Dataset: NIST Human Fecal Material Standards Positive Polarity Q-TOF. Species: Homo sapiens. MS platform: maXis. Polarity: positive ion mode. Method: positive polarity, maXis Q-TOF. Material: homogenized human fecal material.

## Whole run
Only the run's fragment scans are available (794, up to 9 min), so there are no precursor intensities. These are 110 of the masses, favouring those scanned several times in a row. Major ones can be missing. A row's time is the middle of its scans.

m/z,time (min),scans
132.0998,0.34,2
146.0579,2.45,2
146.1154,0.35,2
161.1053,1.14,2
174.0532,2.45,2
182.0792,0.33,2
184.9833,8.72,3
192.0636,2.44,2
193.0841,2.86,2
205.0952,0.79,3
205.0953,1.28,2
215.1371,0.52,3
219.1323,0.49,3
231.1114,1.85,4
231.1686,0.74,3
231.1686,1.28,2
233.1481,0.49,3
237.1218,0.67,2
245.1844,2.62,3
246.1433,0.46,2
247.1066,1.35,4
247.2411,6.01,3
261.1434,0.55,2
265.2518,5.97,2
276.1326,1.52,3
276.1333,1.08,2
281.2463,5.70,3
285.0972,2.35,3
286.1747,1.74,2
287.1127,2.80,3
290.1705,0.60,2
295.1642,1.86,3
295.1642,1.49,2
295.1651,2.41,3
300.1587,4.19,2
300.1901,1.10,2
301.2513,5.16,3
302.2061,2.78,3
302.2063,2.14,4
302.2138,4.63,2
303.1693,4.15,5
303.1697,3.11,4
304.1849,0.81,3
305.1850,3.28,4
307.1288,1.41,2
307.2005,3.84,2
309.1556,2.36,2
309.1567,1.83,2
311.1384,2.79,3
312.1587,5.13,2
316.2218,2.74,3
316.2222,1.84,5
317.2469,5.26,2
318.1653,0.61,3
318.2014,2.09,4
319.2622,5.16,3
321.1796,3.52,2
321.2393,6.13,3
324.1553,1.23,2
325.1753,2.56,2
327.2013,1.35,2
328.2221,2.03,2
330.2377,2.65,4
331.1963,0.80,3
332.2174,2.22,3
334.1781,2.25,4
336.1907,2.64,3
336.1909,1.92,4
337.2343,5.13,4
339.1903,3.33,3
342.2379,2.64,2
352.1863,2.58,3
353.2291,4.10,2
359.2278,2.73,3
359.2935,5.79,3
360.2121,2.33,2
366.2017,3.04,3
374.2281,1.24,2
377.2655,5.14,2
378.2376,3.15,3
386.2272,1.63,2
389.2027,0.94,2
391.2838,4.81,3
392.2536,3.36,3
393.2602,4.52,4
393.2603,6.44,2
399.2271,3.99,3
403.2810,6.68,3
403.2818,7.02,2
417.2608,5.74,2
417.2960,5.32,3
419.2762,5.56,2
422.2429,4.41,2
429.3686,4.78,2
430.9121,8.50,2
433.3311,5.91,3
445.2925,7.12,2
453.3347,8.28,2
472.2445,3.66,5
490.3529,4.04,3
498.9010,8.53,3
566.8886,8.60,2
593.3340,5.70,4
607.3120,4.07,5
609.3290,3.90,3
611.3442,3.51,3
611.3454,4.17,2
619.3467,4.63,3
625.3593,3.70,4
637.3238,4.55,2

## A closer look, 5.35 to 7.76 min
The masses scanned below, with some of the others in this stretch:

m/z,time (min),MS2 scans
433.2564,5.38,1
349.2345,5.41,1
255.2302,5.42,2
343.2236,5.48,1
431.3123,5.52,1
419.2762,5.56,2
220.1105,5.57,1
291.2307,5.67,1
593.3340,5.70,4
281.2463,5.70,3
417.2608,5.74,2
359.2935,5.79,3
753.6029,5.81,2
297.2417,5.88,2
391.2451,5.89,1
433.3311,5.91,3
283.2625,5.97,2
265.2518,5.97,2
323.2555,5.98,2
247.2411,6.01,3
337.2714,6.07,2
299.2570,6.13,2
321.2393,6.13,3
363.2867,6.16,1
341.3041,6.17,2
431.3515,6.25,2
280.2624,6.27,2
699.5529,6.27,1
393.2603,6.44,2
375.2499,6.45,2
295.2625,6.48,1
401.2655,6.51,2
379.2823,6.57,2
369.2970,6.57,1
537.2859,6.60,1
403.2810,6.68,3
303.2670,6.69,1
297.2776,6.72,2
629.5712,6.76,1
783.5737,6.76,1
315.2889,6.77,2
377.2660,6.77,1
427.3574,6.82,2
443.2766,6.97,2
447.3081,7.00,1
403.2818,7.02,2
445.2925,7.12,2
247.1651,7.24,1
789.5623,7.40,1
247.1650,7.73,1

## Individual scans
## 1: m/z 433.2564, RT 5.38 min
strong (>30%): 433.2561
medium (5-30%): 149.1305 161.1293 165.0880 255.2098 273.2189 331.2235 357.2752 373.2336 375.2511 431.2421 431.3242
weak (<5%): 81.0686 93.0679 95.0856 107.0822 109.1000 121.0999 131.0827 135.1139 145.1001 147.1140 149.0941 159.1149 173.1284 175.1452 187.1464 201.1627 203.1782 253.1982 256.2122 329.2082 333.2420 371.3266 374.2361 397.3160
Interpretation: Ion C23H38NaO6+, likely [M+Na]+ of C23H38O6; structure open.
Fragment ions:
  433.2561 C23H38NaO6+ (precursor)
  375.2511 C23H35O4+
  333.2420 C21H33O3+ (loss of C2H5NaO3)
  255.2098 C19H27+
  203.1782 C15H23+
  201.1627 C15H21+
  187.1464 C14H19+
  159.1149 C12H15+
  149.1305 C11H17+
  149.0941 C10H13O+
  145.1001 C11H13+
  121.0999 C9H13+
  109.1000 C8H13+
  95.0856 C7H11+
  81.0686 C6H9+

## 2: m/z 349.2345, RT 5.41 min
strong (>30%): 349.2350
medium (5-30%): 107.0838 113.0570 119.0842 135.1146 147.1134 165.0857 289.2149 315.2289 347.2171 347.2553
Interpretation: Ion formula probably C21H33O4+.
Fragment ions:
  349.2350 C21H33O4+ (precursor)
  289.2149 C19H29O2+ (loss of C2H4O2)
  147.1134 C11H15+
  135.1146 C10H15+
  119.0842 C9H11+
  113.0570 C6H9O2+
  107.0838 C8H11+
Candidates for C21H32O4 [M+H]+, with the chance of each:
  Alfadolone, CC12CC(=O)C3C(CCC4CC(O)CCC43C)C1CCC2C(=O)CO: 0.47
  not listed: 0.53

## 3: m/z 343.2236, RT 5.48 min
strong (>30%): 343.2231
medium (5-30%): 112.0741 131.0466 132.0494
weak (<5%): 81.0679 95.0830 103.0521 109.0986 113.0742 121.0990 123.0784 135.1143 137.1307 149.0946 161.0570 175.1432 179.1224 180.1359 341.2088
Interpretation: Ion formula probably C22H31O3+. This scan alone may not settle the call.
Fragment ions:
  343.2231 C22H31O3+ (precursor)
  161.0570 C10H9O2+ (loss of C12H22O)
  149.0946 C10H13O+ (loss of C12H18O2)
  137.1307 C10H17+
  135.1143 C10H15+
  131.0466 C9H7O+
  123.0784 C8H11O+
  121.0990 C9H13+
  109.0986 C8H13+
  103.0521 C8H7+
  95.0830 C7H11+
  81.0679 C6H9+

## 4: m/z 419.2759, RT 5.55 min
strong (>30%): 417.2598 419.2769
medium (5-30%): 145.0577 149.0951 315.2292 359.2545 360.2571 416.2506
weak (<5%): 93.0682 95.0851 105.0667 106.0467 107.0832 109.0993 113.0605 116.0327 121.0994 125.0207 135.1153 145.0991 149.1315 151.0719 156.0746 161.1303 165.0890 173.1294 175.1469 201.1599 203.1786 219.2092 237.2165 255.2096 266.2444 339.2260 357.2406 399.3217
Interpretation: Ion formula probably C23H40NaO5+. This scan alone may not settle the call.

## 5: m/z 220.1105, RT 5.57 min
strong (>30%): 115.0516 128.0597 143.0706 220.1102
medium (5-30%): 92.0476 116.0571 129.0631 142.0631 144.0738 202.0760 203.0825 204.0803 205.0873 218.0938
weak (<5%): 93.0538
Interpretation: [M+H]+ of C16H13N, probably N-phenyl-2H-naphthalen-1-imine, C1=Cc2ccccc2C(=Nc2ccccc2)C1.
Fragment ions:
  220.1102 C16H14N+ (precursor)
  204.0803 C15H10N+ (loss of CH4)
  203.0825 C16H11+ (loss of NH3)
  142.0631 C10H8N+ (loss of C6H6)
  115.0516 C9H7+ (loss of C7H7N)
  92.0476 C6H6N+ (loss of C10H8)
Candidates for C16H13N [M+H]+, with the chance of each:
  N-phenyl-2H-naphthalen-1-imine, C1=Cc2ccccc2C(=Nc2ccccc2)C1: 0.72
  N-phenyl-1H-naphthalen-2-imine, C1=Cc2ccccc2CC1=Nc1ccccc1: 0.06
  not listed: 0.22

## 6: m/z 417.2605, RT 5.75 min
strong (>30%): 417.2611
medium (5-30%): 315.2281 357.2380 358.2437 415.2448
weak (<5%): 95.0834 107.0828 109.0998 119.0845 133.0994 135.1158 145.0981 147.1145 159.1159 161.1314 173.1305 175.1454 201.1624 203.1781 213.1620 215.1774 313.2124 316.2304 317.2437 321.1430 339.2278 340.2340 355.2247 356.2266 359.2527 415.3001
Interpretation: Ion C23H38NaO5+, likely [M+Na]+ of C23H38O5; structure open. This scan alone may not settle the call.
Fragment ions:
  417.2611 C23H38NaO5+ (precursor)
  215.1774 C16H23+
  213.1620 C16H21+
  203.1781 C15H23+
  201.1624 C15H21+
  173.1305 C13H17+
  161.1314 C12H17+
  159.1159 C12H15+
  135.1158 C10H15+
  133.0994 C10H13+
  119.0845 C9H11+
  109.0998 C8H13+

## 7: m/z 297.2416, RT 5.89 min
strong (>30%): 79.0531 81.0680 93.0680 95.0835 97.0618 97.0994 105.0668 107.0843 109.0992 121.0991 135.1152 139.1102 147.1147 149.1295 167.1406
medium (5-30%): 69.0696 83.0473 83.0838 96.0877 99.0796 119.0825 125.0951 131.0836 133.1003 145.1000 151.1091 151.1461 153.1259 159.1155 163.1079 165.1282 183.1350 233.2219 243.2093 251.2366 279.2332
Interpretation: Tentatively the lipid FA 18:2;O (C18H32O3, [M+H]+).
Fragment ions:
  251.2366 C17H31O+ (loss of CH2O2)
  243.2093 C18H27+ (loss of 3 H2O)
  233.2219 C17H29+ (loss of CH2O2 + H2O)
  183.1350 C11H19O2+ (loss of C7H14O)
  167.1406 C11H19O+ (loss of C7H14O2)
  159.1155 C12H15+
  153.1259 C10H17O+ (loss of C8H16O2)
  151.1461 C11H19+ (loss of C7H14O3)
  151.1091 C10H15O+ (loss of C8H18O2)
  149.1295 C11H17+ (loss of C7H16O3)
  147.1147 C11H15+
  145.1000 C11H13+
  139.1102 C9H15O+ (loss of C9H18O2)
  135.1152 C10H15+ (loss of C8H18O3)
  133.1003 C10H13+
  131.0836 C10H11+
  125.0951 C8H13O+ (loss of C10H20O2)
  121.0991 C9H13+ (loss of C9H20O3)
  119.0825 C9H11+
  109.0992 C8H13+ (loss of C10H20O3)
  107.0843 C8H11+ (loss of C10H22O3)
  105.0668 C8H9+
  99.0796 C6H11O+ (loss of C12H22O2)
  97.0994 C7H13+
  97.0618 C6H9O+
  95.0835 C7H11+
  93.0680 C7H9+
  83.0838 C6H11+
  83.0473 C5H7O+
  81.0680 C6H9+
  79.0531 C6H7+
  69.0696 C5H9+

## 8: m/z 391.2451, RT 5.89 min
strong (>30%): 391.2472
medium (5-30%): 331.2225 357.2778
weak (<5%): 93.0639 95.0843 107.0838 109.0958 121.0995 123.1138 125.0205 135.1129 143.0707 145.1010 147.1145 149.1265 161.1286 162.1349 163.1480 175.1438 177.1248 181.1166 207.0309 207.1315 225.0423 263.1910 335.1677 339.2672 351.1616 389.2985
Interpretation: Ion formula probably C23H35O5+.

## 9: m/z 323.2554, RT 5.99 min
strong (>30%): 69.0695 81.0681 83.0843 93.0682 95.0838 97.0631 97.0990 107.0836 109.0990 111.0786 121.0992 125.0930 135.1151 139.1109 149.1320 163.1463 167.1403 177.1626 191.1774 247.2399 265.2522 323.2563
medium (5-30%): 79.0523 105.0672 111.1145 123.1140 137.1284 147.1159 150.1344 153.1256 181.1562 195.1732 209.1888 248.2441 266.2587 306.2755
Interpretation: Ion formula probably C18H36NaO3+.
Fragment ions:
  265.2522 C18H33O+
  247.2399 C18H31+
  209.1888 C14H25O+
  195.1732 C13H23O+
  177.1626 C13H21+
  163.1463 C12H19+
  153.1256 C10H17O+
  149.1320 C11H17+
  147.1159 C11H15+
  139.1109 C9H15O+
  135.1151 C10H15+
  111.1145 C8H15+
  97.0990 C7H13+
  83.0843 C6H11+
  69.0695 C5H9+
Candidates for C18H36O3 [M+Na]+, with the chance of each:
  18-hydroxyoctadecanoic acid, O=C(O)CCCCCCCCCCCCCCCCCO: 0.24
  10(S)-Hydroxyoctadecanoic acid, CCCCCCCCC(O)CCCCCCCCC(=O)O: 0.11
  9-hydroxy-octadecanoate, CCCCCCCCCC(O)CCCCCCCC(=O)O: 0.04
  11-Hydroxystearic acid, CCCCCCCC(O)CCCCCCCCCC(=O)O: 0.04
  not listed: 0.57

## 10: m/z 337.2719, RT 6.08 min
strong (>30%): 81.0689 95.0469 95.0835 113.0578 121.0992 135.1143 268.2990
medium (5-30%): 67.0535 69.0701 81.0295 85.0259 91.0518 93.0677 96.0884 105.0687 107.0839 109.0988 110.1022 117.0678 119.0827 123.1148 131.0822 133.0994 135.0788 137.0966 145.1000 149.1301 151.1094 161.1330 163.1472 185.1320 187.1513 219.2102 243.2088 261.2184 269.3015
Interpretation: Ion formula probably C21H37O3+.
Fragment ions:
  261.2184 C18H29O+ (loss of C3H8O2)
  243.2088 C18H27+
  219.2102 C16H27+ (loss of C5H10O3)
  185.1320 C14H17+
  163.1472 C12H19+ (loss of C9H18O3)
  151.1094 C10H15O+ (loss of C11H22O2)
  149.1301 C11H17+ (loss of C10H20O3)
  145.1000 C11H13+
  135.1143 C10H15+
  135.0788 C9H11O+
  133.0994 C10H13+
  131.0822 C10H11+
  123.1148 C9H15+
  121.0992 C9H13+
  119.0827 C9H11+
  117.0678 C9H9+
  113.0578 C6H9O2+
  109.0988 C8H13+
  107.0839 C8H11+
  105.0687 C8H9+
  95.0835 C7H11+
  95.0469 C6H7O+
  93.0677 C7H9+
  91.0518 C7H7+
  85.0259 C4H5O2+
  81.0689 C6H9+
  69.0701 C5H9+
  67.0535 C5H7+

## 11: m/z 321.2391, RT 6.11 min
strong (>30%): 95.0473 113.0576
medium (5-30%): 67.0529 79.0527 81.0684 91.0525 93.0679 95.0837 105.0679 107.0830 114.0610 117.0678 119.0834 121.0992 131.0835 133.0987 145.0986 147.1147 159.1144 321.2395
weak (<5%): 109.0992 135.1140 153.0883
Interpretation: Tentatively 10-Oxooctadecanoic acid, CCCCCCCCC(=O)CCCCCCCCC(=O)O (C18H34O3, [M+Na]+). This ion alone may not settle the call.
Fragment ions:
  321.2395 C18H34NaO3+ (precursor)
  147.1147 C11H15+

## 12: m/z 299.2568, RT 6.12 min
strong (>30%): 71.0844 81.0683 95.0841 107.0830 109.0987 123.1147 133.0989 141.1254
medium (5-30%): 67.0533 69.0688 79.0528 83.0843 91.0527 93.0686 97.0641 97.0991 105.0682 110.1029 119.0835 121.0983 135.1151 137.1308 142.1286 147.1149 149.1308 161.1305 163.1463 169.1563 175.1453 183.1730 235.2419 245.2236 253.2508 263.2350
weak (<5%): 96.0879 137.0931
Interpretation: Comes out with scan 11, and together they fit one molecule, C18H34O3, as [M+Na]+ there and [M+H]+ here. Tentatively 10-Oxooctadecanoic acid, CCCCCCCCC(=O)CCCCCCCCC(=O)O (C18H34O3, [M+H]+).
Fragment ions:
  263.2350 C18H31O+ (loss of 2 H2O)
  253.2508 C17H33O+ (loss of CH2O2)
  245.2236 C18H29+ (loss of 3 H2O)
  235.2419 C17H31+ (loss of CH2O2 + H2O)
  183.1730 C12H23O+ (loss of C6H12O2)
  169.1563 C11H21O+ (loss of C7H14O2)
  163.1463 C12H19+
  161.1305 C12H17+
  149.1308 C11H17+
  147.1149 C11H15+
  141.1254 C9H17O+ (loss of C9H18O2)
  137.1308 C10H17+ (loss of C8H18O3)
  137.0931 C9H13O+
  135.1151 C10H15+
  133.0989 C10H13+
  123.1147 C9H15+ (loss of C9H20O3)
  121.0983 C9H13+
  119.0835 C9H11+
  109.0987 C8H13+ (loss of C10H22O3)
  107.0830 C8H11+
  105.0682 C8H9+
  97.0991 C7H13+
  97.0641 C6H9O+
  95.0841 C7H11+
  93.0686 C7H9+
  91.0527 C7H7+
  83.0843 C6H11+
  81.0683 C6H9+
  79.0528 C6H7+
  71.0844 C5H11+
  69.0688 C5H9+
  67.0533 C5H7+
Candidates for C18H34O3 [M+H]+, with the chance of each:
  10-Oxooctadecanoic acid, CCCCCCCCC(=O)CCCCCCCCC(=O)O: 0.65
  not listed: 0.35

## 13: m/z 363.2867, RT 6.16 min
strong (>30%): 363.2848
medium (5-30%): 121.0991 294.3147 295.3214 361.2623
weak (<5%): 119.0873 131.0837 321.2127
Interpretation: Composition C21H40NaO3+; not identified further. This ion alone may not settle the call.

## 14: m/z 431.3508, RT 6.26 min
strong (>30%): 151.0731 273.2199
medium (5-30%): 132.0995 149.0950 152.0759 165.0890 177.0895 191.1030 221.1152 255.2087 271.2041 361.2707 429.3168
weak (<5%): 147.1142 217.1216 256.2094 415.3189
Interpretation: Ion formula probably C28H47O3+.
Fragment ions:
  415.3189 C27H43O3+ (loss of CH4)
  361.2707 C23H37O3+ (loss of C5H10)
  273.2199 C19H29O+ (loss of C9H18O2)
  271.2041 C19H27O+ (loss of C9H20O2)
  255.2087 C19H27+ (loss of C9H20O3)
  221.1152 C13H17O3+
  217.1216 C14H17O2+
  191.1030 C12H15O2+
  177.0895 C11H13O2+
  165.0890 C10H13O2+
  151.0731 C9H11O2+
  149.0950 C10H13O+
  147.1142 C11H15+
Candidates for C28H46O3 [M+H]+, with the chance of each:
  Cc1c(O)cc2c(c1C)OC(C)(CCCC(C)CCCC(C)CCCC(C)C)CC2=O: 0.08
  Cc1c(O)cc2c(c1C)OC(C)(CCCC(C)CCCC(C)CCC1OC1(C)C)CC2 (in silico): 0.07
  not listed: 0.85

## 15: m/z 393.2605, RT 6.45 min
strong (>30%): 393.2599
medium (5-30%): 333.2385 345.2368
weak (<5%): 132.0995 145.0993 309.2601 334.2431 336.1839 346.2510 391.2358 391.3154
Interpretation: Ion formula probably C21H38NaO5+. This scan alone may not settle the call.
Fragment ions:
  393.2599 C21H38NaO5+ (precursor)
  345.2368 C20H34NaO3+ (loss of CH4O2)
  145.0993 C11H13+
Candidates for C21H38O5 [M+Na]+, with the chance of each:
  1,4r-diacetoxy-2r-hydroxy-n-heptadeca-16-ene, C=CCCCCCCCCCCCC(CC(O)COC(C)=O)OC(C)=O: 0.07
  1,2r-diacetoxy-4r-hydroxy-n-heptadeca-16-ene, C=CCCCCCCCCCCCC(O)CC(COC(C)=O)OC(C)=O: 0.03
  not listed: 0.90

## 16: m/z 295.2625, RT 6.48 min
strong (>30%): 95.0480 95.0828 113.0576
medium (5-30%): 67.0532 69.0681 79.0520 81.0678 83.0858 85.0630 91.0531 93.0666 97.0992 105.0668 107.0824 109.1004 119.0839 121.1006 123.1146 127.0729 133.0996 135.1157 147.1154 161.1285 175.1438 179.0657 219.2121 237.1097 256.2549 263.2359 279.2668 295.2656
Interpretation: Ion C19H35O2+, likely [M+H]+ of C19H34O2; structure open.
Fragment ions:
  263.2359 C18H31O+ (loss of CH4O)
  147.1154 C11H15+
  135.1157 C10H15+ (loss of C9H20O2)
  133.0996 C10H13+
  127.0729 C7H11O2+ (loss of C12H24)
  123.1146 C9H15+ (loss of C10H20O2)
  121.1006 C9H13+ (loss of C10H22O2)
  119.0839 C9H11+
  113.0576 C6H9O2+ (loss of C13H26)
  109.1004 C8H13+ (loss of C11H22O2)
  107.0824 C8H11+ (loss of C11H24O2)
  105.0668 C8H9+
  97.0992 C7H13+ (loss of C12H22O2)
  95.0828 C7H11+
  95.0480 C6H7O+
  91.0531 C7H7+
  85.0630 C5H9O+
  83.0858 C6H11+
  81.0678 C6H9+
  79.0520 C6H7+
  69.0681 C5H9+
  67.0532 C5H7+

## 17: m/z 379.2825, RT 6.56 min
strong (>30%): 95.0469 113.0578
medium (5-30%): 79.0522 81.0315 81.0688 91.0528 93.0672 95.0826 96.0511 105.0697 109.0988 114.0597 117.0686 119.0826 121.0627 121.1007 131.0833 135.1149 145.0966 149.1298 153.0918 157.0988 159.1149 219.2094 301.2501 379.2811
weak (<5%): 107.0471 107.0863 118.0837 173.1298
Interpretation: Ion C23H39O4+, likely [M+H]+ of C23H38O4; structure open.
Fragment ions:
  379.2811 C23H39O4+ (precursor)
  301.2501 C21H33O+ (loss of C2H6O3)
  219.2094 C16H27+ (loss of C7H12O4)
  173.1298 C13H17+
  159.1149 C12H15+
  157.0988 C12H13+
  149.1298 C11H17+
  135.1149 C10H15+
  131.0833 C10H11+
  121.1007 C9H13+
  121.0627 C8H9O+
  119.0826 C9H11+
  117.0686 C9H9+
  113.0578 C6H9O2+
  109.0988 C8H13+
  107.0471 C7H7O+
  105.0697 C8H9+
  95.0826 C7H11+
  95.0469 C6H7O+
  93.0672 C7H9+
  91.0528 C7H7+
  81.0688 C6H9+
  81.0315 C5H5O+
  79.0522 C6H7+
Candidates for C23H38O4 [M+H]+, with the chance of each:
  Persenone A, CCCCCC=CCC=CCCCCCC=CC(=O)CC(O)COC(C)=O: 0.49
  not listed: 0.51

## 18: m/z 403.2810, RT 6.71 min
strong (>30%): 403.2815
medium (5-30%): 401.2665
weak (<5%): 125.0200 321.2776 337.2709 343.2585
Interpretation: Ion C23H40NaO4+, likely [M+Na]+ of C23H40O4; structure open.

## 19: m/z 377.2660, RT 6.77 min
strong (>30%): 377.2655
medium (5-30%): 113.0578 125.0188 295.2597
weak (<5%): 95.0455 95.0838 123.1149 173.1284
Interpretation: Ion formula probably C21H38NaO4+.
Fragment ions:
  377.2655 C21H38NaO4+ (precursor)
  125.0188 C4H6NaO3+
  95.0455 C4H8NaO+
Candidates for C21H38O4 [M+Na]+, with the chance of each:
  CCCCCCC=CCCCCCCCC(=O)CC(O)COC(C)=O (in silico): 0.13
  not listed: 0.87

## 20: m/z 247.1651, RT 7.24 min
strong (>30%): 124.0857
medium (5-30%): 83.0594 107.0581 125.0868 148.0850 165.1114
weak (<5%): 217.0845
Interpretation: Ion formula probably C12H19N6+.
Fragment ions:
  165.1114 C8H13N4+ (loss of C4H6N2)
  148.0850 C8H10N3+ (loss of C4H9N3)
  124.0857 C6H10N3+ (loss of C6H9N3)
  107.0581 C6H7N2+ (loss of C6H12N4)
  83.0594 C4H7N2+ (loss of C8H12N4)

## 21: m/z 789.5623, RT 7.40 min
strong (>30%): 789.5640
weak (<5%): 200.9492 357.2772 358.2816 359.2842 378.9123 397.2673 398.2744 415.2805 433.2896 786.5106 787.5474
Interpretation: Likely CC(CCC(=O)O)C1CCC2C3C(O)CC4CC(OC(=O)CCC(C)C5CCC6C7CCC8CC(O)CCC8(C)C7CC(O)C56C)CCC4(C)C3CCC12C or a close isomer (C48H78O7, [M+Na]+). This scan alone may not settle the call.
Fragment ions:
  789.5640 C48H78NaO7+ (precursor)
  357.2772 C24H37O2+
Candidates for C48H78O7 [M+Na]+, with the chance of each:
  CC(CCC(=O)O)C1CCC2C3C(O)CC4CC(OC(=O)CCC(C)C5CCC6C7CCC8CC(O)CCC8(C)C7CC(O)C56C)CCC4(C)C3CCC12C: 0.13
  CC(CCC(=O)OC1CCC2(C)C(CCC3C2CC(O)C2(C)C(C(C)CCC(=O)O)CCC32)C1)C1CCC2C3CCC4CC(O)CCC4(C)C3CC(O)C12C: 0.07
  CC(CCC(=O)OC1CCC2(C)C(C1)CC(O)C1C2CCC2(C)C(C(C)CCC(=O)O)CCC12)C1CCC2C3C(O)CC4CC(O)CCC4(C)C3CCC12C: 0.05
  CC(CCC(=O)OC1CC2CC(O)CCC2(C)C2CCC3(C)C(C(C)CCC(=O)O)CCC3C12)C1CCC2C3C(O)CC4CC(O)CCC4(C)C3CCC12C: 0.03
  not listed: 0.72

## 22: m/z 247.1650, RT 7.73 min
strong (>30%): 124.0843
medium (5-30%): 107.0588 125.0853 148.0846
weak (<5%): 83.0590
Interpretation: Ion formula probably C12H19N6+.
Fragment ions:
  148.0846 C8H10N3+ (loss of C4H9N3)
  124.0843 C6H10N3+ (loss of C6H9N3)
  107.0588 C6H7N2+ (loss of C6H12N4)
  83.0590 C4H7N2+ (loss of C8H12N4)

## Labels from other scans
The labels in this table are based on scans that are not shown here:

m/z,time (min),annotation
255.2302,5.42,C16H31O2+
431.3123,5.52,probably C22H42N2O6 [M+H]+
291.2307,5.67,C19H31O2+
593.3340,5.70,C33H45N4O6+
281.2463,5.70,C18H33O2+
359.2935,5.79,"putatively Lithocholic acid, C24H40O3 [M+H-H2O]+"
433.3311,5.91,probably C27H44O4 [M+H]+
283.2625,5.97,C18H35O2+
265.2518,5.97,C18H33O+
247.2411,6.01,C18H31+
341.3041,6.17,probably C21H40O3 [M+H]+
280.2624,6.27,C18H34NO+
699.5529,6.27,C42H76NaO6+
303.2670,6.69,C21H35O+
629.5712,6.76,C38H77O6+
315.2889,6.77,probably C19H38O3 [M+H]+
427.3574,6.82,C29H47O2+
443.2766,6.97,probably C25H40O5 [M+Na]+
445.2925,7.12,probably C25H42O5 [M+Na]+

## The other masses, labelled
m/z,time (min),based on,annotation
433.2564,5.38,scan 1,probably C23H38O6 [M+Na]+
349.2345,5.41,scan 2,tentatively C21H33O4+
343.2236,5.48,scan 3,tentatively C22H31O3+
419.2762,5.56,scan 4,tentatively C23H40NaO5+
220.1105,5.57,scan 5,"likely N-phenyl-2H-naphthalen-1-imine, C16H13N [M+H]+"
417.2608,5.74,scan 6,probably C23H38O5 [M+Na]+
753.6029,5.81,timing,probably [2M+H]+ of the molecule that gives 359.2935 (putatively Lithocholic acid)
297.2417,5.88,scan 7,"tentatively FA 18:2;O, C18H32O3 [M+H]+"
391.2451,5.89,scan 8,tentatively C23H35O5+
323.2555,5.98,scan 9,tentatively C18H36NaO3+
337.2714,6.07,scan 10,tentatively C21H37O3+
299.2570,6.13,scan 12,"tentatively 10-Oxooctadecanoic acid, C18H34O3 [M+H]+"
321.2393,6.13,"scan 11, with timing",probably [M+Na]+ of the molecule that gives 299.2570 (tentatively 10-Oxooctadecanoic acid)
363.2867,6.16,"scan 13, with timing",probably [M+Na]+ of the molecule that gives 341.3041 (C21H40O3)
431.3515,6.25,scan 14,tentatively C28H47O3+
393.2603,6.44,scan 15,tentatively C21H38NaO5+
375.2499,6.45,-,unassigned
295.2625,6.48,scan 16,probably C19H34O2 [M+H]+
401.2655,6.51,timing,probably [M+Na]+ of the molecule that gives 379.2823 (C23H38O4)
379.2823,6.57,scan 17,probably C23H38O4 [M+H]+
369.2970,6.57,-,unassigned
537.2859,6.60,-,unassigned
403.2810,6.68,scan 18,probably C23H40O4 [M+Na]+
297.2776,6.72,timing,probably [M+H-H2O]+ of the molecule that gives 315.2889 (C19H38O3)
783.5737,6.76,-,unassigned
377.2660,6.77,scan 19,tentatively C21H38NaO4+
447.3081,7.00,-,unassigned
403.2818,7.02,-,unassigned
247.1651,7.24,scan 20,tentatively C12H19N6+
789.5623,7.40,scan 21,"likely CC(CCC(=O)O)C1CCC2C3C(O)CC4CC(OC(=O)CCC(C)C5CCC6C7CCC8CC(O)CCC8(C)C7CC(O)C56C)CCC4(C)C3CCC12C or an isomer, C48H78O7 [M+Na]+"
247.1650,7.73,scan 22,tentatively C12H19N6+

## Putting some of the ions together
- At 5.79 min, 2 masses probably come from one molecule, putatively Lithocholic acid (C24H40O3): 359.2935 [M+H-H2O]+ and 753.6029 [2M+H]+.
- At 6.13 min, 2 masses probably come from one molecule, tentatively 10-Oxooctadecanoic acid (C18H34O3): 299.2570 [M+H]+ and 321.2393 [M+Na]+.
- At 6.17 min, 2 masses probably come from one molecule, C21H40O3: 341.3041 [M+H]+ and 363.2867 [M+Na]+.
- At 6.57 min, 2 masses probably come from one molecule, C23H38O4: 379.2823 [M+H]+ and 401.2655 [M+Na]+.
- At 6.77 min, 2 masses probably come from one molecule, C19H38O3: 315.2889 [M+H]+ and 297.2776 [M+H-H2O]+.